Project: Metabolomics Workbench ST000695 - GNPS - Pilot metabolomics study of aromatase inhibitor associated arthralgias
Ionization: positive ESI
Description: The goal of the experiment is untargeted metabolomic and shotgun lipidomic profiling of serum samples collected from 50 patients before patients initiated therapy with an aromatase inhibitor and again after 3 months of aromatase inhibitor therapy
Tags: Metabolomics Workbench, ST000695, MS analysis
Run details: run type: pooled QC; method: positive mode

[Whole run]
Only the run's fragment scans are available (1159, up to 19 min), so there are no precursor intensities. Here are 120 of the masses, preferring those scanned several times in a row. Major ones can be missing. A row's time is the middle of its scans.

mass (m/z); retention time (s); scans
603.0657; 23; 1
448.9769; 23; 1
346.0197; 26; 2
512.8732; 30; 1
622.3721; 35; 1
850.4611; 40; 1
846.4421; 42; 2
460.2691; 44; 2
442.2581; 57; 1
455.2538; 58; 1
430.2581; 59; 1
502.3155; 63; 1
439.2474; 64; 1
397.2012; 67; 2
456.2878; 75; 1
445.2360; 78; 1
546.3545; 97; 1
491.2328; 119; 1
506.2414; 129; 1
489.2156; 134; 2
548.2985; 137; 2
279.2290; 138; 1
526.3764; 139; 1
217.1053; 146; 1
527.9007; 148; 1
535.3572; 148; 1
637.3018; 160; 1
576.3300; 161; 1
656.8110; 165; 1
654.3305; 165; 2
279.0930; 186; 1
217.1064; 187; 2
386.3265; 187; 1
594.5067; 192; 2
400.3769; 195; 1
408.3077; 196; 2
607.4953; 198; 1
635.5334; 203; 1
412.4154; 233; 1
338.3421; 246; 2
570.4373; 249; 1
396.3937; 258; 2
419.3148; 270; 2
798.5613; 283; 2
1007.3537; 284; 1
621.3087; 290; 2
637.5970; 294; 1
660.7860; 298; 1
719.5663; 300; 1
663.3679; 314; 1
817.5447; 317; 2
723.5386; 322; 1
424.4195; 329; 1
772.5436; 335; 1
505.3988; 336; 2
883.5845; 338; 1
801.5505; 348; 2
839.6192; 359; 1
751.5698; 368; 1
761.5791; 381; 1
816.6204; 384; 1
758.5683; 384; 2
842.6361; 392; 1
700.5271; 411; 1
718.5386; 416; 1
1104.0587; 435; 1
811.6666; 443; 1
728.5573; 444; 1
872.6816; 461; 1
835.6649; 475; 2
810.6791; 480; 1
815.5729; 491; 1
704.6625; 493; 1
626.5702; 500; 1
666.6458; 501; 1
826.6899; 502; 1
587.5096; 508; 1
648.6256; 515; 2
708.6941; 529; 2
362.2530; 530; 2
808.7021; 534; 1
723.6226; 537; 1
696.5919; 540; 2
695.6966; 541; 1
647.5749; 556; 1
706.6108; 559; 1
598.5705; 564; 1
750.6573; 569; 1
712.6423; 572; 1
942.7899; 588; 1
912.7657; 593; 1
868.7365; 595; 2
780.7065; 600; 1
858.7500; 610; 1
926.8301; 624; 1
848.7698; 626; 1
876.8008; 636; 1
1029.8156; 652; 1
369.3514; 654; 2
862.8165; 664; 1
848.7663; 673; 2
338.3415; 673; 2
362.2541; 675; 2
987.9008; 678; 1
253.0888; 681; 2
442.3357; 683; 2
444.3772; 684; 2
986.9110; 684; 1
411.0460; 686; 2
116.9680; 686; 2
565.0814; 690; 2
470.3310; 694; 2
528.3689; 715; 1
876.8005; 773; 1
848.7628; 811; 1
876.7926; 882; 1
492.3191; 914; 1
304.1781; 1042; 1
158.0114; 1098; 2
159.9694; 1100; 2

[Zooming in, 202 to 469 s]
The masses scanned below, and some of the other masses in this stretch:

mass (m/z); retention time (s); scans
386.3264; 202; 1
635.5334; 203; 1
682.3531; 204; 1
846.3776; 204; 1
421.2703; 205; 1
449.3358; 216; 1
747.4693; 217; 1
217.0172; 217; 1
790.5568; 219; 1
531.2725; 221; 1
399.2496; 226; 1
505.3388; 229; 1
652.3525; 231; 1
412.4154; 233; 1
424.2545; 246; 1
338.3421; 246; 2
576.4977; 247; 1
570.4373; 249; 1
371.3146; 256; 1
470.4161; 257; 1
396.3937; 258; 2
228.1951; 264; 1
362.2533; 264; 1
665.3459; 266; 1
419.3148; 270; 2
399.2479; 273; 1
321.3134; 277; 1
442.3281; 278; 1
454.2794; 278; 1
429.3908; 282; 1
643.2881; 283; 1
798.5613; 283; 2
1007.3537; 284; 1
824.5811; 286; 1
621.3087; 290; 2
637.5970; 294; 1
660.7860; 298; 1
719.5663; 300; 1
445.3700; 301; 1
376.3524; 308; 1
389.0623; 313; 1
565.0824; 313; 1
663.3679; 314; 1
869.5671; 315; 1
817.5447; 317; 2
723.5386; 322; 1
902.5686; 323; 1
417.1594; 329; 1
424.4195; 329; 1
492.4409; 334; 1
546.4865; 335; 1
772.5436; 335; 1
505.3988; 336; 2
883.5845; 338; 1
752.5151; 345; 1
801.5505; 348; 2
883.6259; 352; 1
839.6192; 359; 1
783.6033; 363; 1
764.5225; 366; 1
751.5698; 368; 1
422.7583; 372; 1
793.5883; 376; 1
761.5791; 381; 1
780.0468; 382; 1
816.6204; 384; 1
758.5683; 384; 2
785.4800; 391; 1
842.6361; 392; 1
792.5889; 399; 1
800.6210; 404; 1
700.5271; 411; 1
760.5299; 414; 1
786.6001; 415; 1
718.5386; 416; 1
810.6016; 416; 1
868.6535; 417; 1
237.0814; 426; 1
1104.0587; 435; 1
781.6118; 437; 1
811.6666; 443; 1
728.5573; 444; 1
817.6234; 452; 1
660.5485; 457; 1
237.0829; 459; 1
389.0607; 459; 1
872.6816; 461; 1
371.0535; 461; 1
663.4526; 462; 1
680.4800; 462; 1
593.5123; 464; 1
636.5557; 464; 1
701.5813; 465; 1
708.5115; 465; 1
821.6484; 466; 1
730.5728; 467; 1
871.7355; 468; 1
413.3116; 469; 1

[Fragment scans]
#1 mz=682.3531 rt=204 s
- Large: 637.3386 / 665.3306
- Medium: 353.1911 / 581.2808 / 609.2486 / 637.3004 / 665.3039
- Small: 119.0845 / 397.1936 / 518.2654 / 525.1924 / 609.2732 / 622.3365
Ranked ion formulas (unconfirmed): C33H52N3O12+ 0.41. Mass differences fit NH3 to 665.3306.

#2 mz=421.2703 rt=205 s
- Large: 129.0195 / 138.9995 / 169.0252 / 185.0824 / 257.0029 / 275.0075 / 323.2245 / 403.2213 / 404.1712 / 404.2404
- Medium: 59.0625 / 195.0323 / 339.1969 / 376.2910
Small ions: 129.0195 C5H5O4+.

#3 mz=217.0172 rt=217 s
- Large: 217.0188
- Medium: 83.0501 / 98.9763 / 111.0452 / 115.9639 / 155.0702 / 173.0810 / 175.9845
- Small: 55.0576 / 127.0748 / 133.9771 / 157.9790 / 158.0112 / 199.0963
Small ions: 111.0452 C6H7O2+, 83.0501 C5H7O+.

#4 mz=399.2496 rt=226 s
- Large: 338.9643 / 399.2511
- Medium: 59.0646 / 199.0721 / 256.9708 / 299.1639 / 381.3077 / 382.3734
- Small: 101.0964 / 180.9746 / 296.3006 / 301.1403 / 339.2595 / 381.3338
[M+H]+ of C18H39O7P, probably Tri(butoxyethyl)phosphate, CCCCOCCOP(=O)(OCCOCCCC)OCCOCCCC.

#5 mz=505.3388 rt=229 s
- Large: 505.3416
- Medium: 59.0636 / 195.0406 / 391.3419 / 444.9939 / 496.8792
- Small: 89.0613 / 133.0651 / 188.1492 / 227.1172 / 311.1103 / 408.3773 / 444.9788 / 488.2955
Unknown.

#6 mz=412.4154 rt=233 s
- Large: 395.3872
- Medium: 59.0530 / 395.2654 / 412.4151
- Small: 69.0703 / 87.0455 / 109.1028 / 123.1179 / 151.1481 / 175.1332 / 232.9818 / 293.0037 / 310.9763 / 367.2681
Tentative composition C26H54NO2+. Estimated probability 0.75.
Peak assignments:
412.4151 precursor
395.3872 C26H51O2+ (loss of NH3)

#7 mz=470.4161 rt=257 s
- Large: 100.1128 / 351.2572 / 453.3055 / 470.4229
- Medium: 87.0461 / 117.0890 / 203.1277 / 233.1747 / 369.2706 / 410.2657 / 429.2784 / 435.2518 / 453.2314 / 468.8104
Small ions: 100.1128 C6H14N+.

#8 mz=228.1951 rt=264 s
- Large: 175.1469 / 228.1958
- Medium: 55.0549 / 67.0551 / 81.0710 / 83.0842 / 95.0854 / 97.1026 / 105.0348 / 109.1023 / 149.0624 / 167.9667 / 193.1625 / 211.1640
Composition C13H26NO2+; not identified further.

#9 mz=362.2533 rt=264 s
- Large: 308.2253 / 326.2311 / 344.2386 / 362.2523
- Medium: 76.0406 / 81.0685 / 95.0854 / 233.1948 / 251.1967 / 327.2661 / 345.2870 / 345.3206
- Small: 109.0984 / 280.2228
Composition C18H36NO6+; not identified further. This scan alone may not settle the call.

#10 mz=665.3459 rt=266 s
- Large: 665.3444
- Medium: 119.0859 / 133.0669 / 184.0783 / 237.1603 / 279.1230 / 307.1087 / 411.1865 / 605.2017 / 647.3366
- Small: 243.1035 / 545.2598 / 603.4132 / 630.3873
Mass differences fit H2O to 647.3366. Small ions: 119.0859 C9H11+.

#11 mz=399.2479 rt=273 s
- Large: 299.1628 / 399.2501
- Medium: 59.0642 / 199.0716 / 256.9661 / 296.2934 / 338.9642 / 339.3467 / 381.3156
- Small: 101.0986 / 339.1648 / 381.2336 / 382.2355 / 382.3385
[M+H]+ of C18H39O7P; a weak lead is Tri(butoxyethyl)phosphate, CCCCOCCOP(=O)(OCCOCCCC)OCCOCCCC or something close to it.

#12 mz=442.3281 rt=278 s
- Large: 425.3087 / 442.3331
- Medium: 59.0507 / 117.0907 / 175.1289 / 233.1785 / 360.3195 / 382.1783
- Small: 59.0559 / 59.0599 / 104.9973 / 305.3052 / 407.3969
Ranked ion formulas (unconfirmed): C28H44NO3+ 0.12.

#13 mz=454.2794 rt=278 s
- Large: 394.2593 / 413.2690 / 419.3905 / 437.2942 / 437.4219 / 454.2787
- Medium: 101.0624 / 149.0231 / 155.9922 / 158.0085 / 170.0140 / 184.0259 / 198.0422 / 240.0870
Tentative composition C24H40NO7+.

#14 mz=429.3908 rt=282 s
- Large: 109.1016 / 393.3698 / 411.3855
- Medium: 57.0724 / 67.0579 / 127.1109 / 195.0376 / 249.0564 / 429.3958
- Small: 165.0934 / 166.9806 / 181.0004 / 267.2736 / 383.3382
Mass differences fit 2 H2O to 393.3698. Small ions: 109.1016 C8H13+.

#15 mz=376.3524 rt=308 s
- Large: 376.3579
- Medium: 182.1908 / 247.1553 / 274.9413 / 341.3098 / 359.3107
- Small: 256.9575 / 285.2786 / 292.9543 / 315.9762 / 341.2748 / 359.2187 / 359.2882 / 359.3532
Not annotated.

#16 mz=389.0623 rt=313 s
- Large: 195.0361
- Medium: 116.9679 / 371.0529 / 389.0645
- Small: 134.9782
Possibly a dimer of the ion at 195.0361. Mass differences fit H2O to 371.0529.

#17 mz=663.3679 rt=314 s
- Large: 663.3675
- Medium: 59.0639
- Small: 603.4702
Tentative composition C35H57N2O6P2+. This ion alone may not settle the call.

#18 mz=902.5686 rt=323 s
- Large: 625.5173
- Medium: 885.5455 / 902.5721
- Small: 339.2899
Likely formula C47H81O13P ([M+NH4]+, ion C47H85NO13P+). Estimated probability 0.82. Likely class: Glycerophospholipids.
Peak assignments:
902.5721 precursor
885.5455 C47H82O13P+ (loss of NH3)

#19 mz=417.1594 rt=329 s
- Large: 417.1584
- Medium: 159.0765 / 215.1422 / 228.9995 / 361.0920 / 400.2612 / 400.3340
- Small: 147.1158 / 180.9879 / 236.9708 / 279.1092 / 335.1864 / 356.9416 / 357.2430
Tentative composition C19H31O6P2+. This scan alone may not settle the call.

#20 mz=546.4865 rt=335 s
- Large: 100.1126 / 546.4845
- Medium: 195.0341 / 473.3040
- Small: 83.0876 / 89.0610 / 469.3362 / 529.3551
Ranked ion formulas (unconfirmed): C35H64NO3+ 0.63. Top candidate: [M+H]+ of C35H63NO3. Small ions: 100.1126 C6H14N+.

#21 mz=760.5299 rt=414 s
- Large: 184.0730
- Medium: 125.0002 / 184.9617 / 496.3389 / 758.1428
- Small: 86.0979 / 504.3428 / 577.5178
[M+H]+ of PC O-36:8, C44H74NO7P (rule-based lipid annotation).
Peak assignments:
496.3389 C24H51NO7P+
184.0730 C5H15NO4P+
125.0002 C2H6O4P+

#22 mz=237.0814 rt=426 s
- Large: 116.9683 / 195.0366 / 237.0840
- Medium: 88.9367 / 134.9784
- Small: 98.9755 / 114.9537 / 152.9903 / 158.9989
Likely inorganic or metal-containing ion. Estimated probability 0.93.

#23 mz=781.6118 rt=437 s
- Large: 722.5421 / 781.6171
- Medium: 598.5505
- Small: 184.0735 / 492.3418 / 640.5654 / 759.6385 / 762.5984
Likely formula C43H87N2O6P ([M+Na]+, ion C43H87N2NaO6P+). Estimated probability 0.96. Likely class: Sphingolipids.
Peak assignments:
781.6171 precursor
722.5421 C40H78NNaO6P+ (loss of C3H9N)

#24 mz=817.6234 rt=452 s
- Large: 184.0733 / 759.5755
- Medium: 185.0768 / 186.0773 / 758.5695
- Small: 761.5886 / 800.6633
Tentative composition C48H86N2O6P+.

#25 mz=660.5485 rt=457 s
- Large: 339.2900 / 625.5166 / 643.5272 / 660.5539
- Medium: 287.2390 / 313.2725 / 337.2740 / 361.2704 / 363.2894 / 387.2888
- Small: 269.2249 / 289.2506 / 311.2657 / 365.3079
Mass differences fit NH3 to 643.5272, H2O + NH3 to 625.5166.

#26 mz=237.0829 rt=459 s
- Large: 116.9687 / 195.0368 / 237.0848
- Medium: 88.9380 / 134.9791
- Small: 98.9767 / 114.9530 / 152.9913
Likely inorganic or metal-containing ion. Estimated probability 0.93.

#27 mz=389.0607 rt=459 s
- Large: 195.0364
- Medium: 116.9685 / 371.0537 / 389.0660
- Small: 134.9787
Possibly a dimer of the ion at 195.0364.

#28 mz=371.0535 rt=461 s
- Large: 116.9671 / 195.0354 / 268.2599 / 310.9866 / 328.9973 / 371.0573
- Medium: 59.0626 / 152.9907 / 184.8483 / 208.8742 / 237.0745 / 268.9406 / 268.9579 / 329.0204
Likely metal adduct ion. This scan alone may not settle the call. Estimated probability 0.76.

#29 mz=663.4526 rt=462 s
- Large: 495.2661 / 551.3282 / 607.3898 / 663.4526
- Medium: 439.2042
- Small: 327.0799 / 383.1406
[M+H]+, C42H63O4P, CC(C)(C)c1ccc(OP(=O)(Oc2ccc(C(C)(C)C)cc2C(C)(C)C)Oc2ccc(C(C)(C)C)cc2C(C)(C)C)c(C(C)(C)C)c1, Tris(2,4-di-tert-butylphenyl)phosphate [level 2] A positional isomer or stereoisomer could give the same spectrum.
Peak assignments:
663.4526 precursor
607.3898 C38H56O4P+ (loss of C4H8)
551.3282 C34H48O4P+
495.2661 C30H40O4P+
439.2042 C26H32O4P+
383.1406 C22H24O4P+

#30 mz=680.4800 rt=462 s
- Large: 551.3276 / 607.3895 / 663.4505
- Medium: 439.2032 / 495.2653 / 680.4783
Appears at about the same time as scan 29, and the two masses fit one molecule, C42H63O4P, as [M+H]+ there and [M+NH4]+ here. Likely Tris(2,4-di-tert-butylphenyl)phosphate, CC(C)(C)c1ccc(OP(=O)(Oc2ccc(C(C)(C)C)cc2C(C)(C)C)Oc2ccc(C(C)(C)C)cc2C(C)(C)C)c(C(C)(C)C)c1 or a close isomer (C42H63O4P, [M+NH4]+). Estimated probability 0.78.
Candidates for C42H63O4P [M+NH4]+, with the chance of each:
Tris(2,4-di-tert-butylphenyl)phosphate, CC(C)(C)c1ccc(OP(=O)(Oc2ccc(C(C)(C)C)cc2C(C)(C)C)Oc2ccc(C(C)(C)C)cc2C(C)(C)C)c(C(C)(C)C)c1: 0.36
tris(3,5-ditert-butylphenyl) phosphate, CC(C)(C)c1cc(OP(=O)(Oc2cc(C(C)(C)C)cc(C(C)(C)C)c2)Oc2cc(C(C)(C)C)cc(C(C)(C)C)c2)cc(C(C)(C)C)c1: 0.04
none of these: 0.60
Peak assignments:
680.4783 precursor
663.4505 C42H64O4P+ (loss of NH3)
607.3895 C38H56O4P+ (loss of C4H11N)
551.3276 C34H48O4P+
495.2653 C30H40O4P+
439.2032 C26H32O4P+

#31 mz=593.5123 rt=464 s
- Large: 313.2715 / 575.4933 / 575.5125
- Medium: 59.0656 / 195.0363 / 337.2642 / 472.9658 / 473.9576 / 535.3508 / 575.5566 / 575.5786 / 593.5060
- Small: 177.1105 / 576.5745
Composition C37H69O5+; not identified further. This scan alone may not settle the call.

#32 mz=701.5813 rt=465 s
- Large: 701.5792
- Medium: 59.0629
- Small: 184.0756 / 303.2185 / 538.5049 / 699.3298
Tentative composition C43H77N2O5+. This ion alone may not settle the call.

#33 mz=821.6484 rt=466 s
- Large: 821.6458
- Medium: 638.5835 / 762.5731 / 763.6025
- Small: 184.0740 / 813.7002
Likely the lipid SM 41:2;O2 (C46H91N2O6P, [M+Na]+). Estimated probability 0.90.
Peak assignments:
821.6458 precursor
763.6025 C44H85NaO6P+ (loss of C2H6N2)
762.5731 C43H82NNaO6P+ (loss of C3H9N)

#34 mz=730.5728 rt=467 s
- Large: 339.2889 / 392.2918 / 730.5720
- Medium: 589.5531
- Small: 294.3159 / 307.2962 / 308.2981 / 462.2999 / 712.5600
A weak lead: PE O-36:2, C41H80NO7P, [M+H]+. Estimated probability 0.55.
Peak assignments:
730.5720 precursor
712.5600 C41H79NO6P+ (loss of H2O)
589.5531 C39H73O3+
462.2999 C23H45NO6P+
392.2918 C20H43NO4P+
339.2889 C21H39O3+

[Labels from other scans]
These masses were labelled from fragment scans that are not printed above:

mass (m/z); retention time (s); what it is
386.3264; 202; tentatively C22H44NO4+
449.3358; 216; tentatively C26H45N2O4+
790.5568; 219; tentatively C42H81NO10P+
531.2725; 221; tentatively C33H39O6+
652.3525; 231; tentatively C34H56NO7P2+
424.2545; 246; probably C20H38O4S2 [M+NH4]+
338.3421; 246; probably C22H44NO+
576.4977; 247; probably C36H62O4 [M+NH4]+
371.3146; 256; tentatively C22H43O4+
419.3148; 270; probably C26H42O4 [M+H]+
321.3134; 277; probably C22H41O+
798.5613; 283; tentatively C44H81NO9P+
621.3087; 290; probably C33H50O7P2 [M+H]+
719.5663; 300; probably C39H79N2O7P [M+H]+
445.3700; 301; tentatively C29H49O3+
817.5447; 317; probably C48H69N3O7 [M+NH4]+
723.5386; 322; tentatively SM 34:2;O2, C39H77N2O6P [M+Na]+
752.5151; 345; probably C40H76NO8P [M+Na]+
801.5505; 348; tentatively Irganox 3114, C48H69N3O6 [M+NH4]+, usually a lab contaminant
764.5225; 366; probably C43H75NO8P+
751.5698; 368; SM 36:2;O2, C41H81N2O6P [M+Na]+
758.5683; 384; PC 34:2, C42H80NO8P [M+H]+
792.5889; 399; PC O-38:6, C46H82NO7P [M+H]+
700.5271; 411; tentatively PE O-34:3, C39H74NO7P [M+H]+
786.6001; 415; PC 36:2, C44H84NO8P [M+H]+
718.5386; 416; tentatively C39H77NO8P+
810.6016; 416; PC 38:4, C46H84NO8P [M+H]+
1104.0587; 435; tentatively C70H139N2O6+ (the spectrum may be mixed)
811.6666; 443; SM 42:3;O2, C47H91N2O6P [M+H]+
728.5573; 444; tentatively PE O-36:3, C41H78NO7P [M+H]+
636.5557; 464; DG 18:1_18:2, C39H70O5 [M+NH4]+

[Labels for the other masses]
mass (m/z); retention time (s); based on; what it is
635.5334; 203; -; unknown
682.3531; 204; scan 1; unknown
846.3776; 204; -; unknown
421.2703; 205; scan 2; unknown
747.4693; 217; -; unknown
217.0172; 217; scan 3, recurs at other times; unknown (perhaps background, or a peak's tail)
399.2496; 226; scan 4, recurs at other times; likely Tri(butoxyethyl)phosphate, C18H39O7P [M+H]+, usually a lab contaminant (perhaps background, or a peak's tail)
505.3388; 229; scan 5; unknown
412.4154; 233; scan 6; tentatively C26H54NO2+
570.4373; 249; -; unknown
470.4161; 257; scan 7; unknown
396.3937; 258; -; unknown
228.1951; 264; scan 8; probably C13H26NO2+
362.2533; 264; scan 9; probably C18H36NO6+
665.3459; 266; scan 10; unknown
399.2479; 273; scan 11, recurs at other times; tentatively Tri(butoxyethyl)phosphate or an isomer, C18H39O7P [M+H]+, usually a lab contaminant (perhaps background, or a peak's tail)
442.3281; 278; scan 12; unknown
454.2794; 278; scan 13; tentatively C24H40NO7+
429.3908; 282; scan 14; unknown
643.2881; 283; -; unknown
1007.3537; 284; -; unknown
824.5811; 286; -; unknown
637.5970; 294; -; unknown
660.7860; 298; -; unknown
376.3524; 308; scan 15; unknown
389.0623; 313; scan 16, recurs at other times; unknown (perhaps background, or a peak's tail)
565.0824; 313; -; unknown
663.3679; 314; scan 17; tentatively C35H57N2O6P2+
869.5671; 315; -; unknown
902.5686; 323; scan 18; probably C47H81O13P [M+NH4]+
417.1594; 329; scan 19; tentatively C19H31O6P2+
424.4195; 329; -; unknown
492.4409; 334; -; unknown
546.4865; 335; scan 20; unknown
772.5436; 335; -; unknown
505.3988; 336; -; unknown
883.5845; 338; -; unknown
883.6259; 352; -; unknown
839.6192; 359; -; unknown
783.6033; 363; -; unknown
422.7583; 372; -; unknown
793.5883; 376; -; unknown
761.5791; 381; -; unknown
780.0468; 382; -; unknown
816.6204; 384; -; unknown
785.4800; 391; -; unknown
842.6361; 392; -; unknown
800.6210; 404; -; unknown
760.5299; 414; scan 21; PC O-36:8, C44H74NO7P [M+H]+
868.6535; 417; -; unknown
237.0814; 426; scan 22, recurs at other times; probably an inorganic or metal-containing ion (perhaps background, or a peak's tail)
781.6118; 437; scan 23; probably C43H87N2O6P [M+Na]+
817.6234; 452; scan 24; tentatively C48H86N2O6P+
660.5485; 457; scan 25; unknown
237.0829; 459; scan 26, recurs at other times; probably an inorganic or metal-containing ion (perhaps background, or a peak's tail)
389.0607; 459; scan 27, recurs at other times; unknown (perhaps background, or a peak's tail)
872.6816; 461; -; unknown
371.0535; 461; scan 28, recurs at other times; probably a metal adduct ion (perhaps background, or a peak's tail)
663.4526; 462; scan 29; putatively Tris(2,4-di-tert-butylphenyl)phosphate, C42H63O4P [M+H]+, usually a lab contaminant
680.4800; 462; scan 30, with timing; probably [M+NH4]+ of the molecule that gives 663.4526 (putatively Tris(2,4-di-tert-butylphenyl)phosphate), usually a lab contaminant
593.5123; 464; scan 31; probably C37H69O5+
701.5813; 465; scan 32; tentatively C43H77N2O5+
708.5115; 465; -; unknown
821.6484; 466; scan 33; likely SM 41:2;O2, C46H91N2O6P [M+Na]+
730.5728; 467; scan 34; tentatively PE O-36:2, C41H80NO7P [M+H]+
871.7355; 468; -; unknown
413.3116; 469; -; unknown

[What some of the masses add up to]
- At 462 s, 2 masses probably come from one molecule, putatively Tris(2,4-di-tert-butylphenyl)phosphate (C42H63O4P), usually a lab contaminant: 663.4526 [M+H]+ and 680.4800 [M+NH4]+.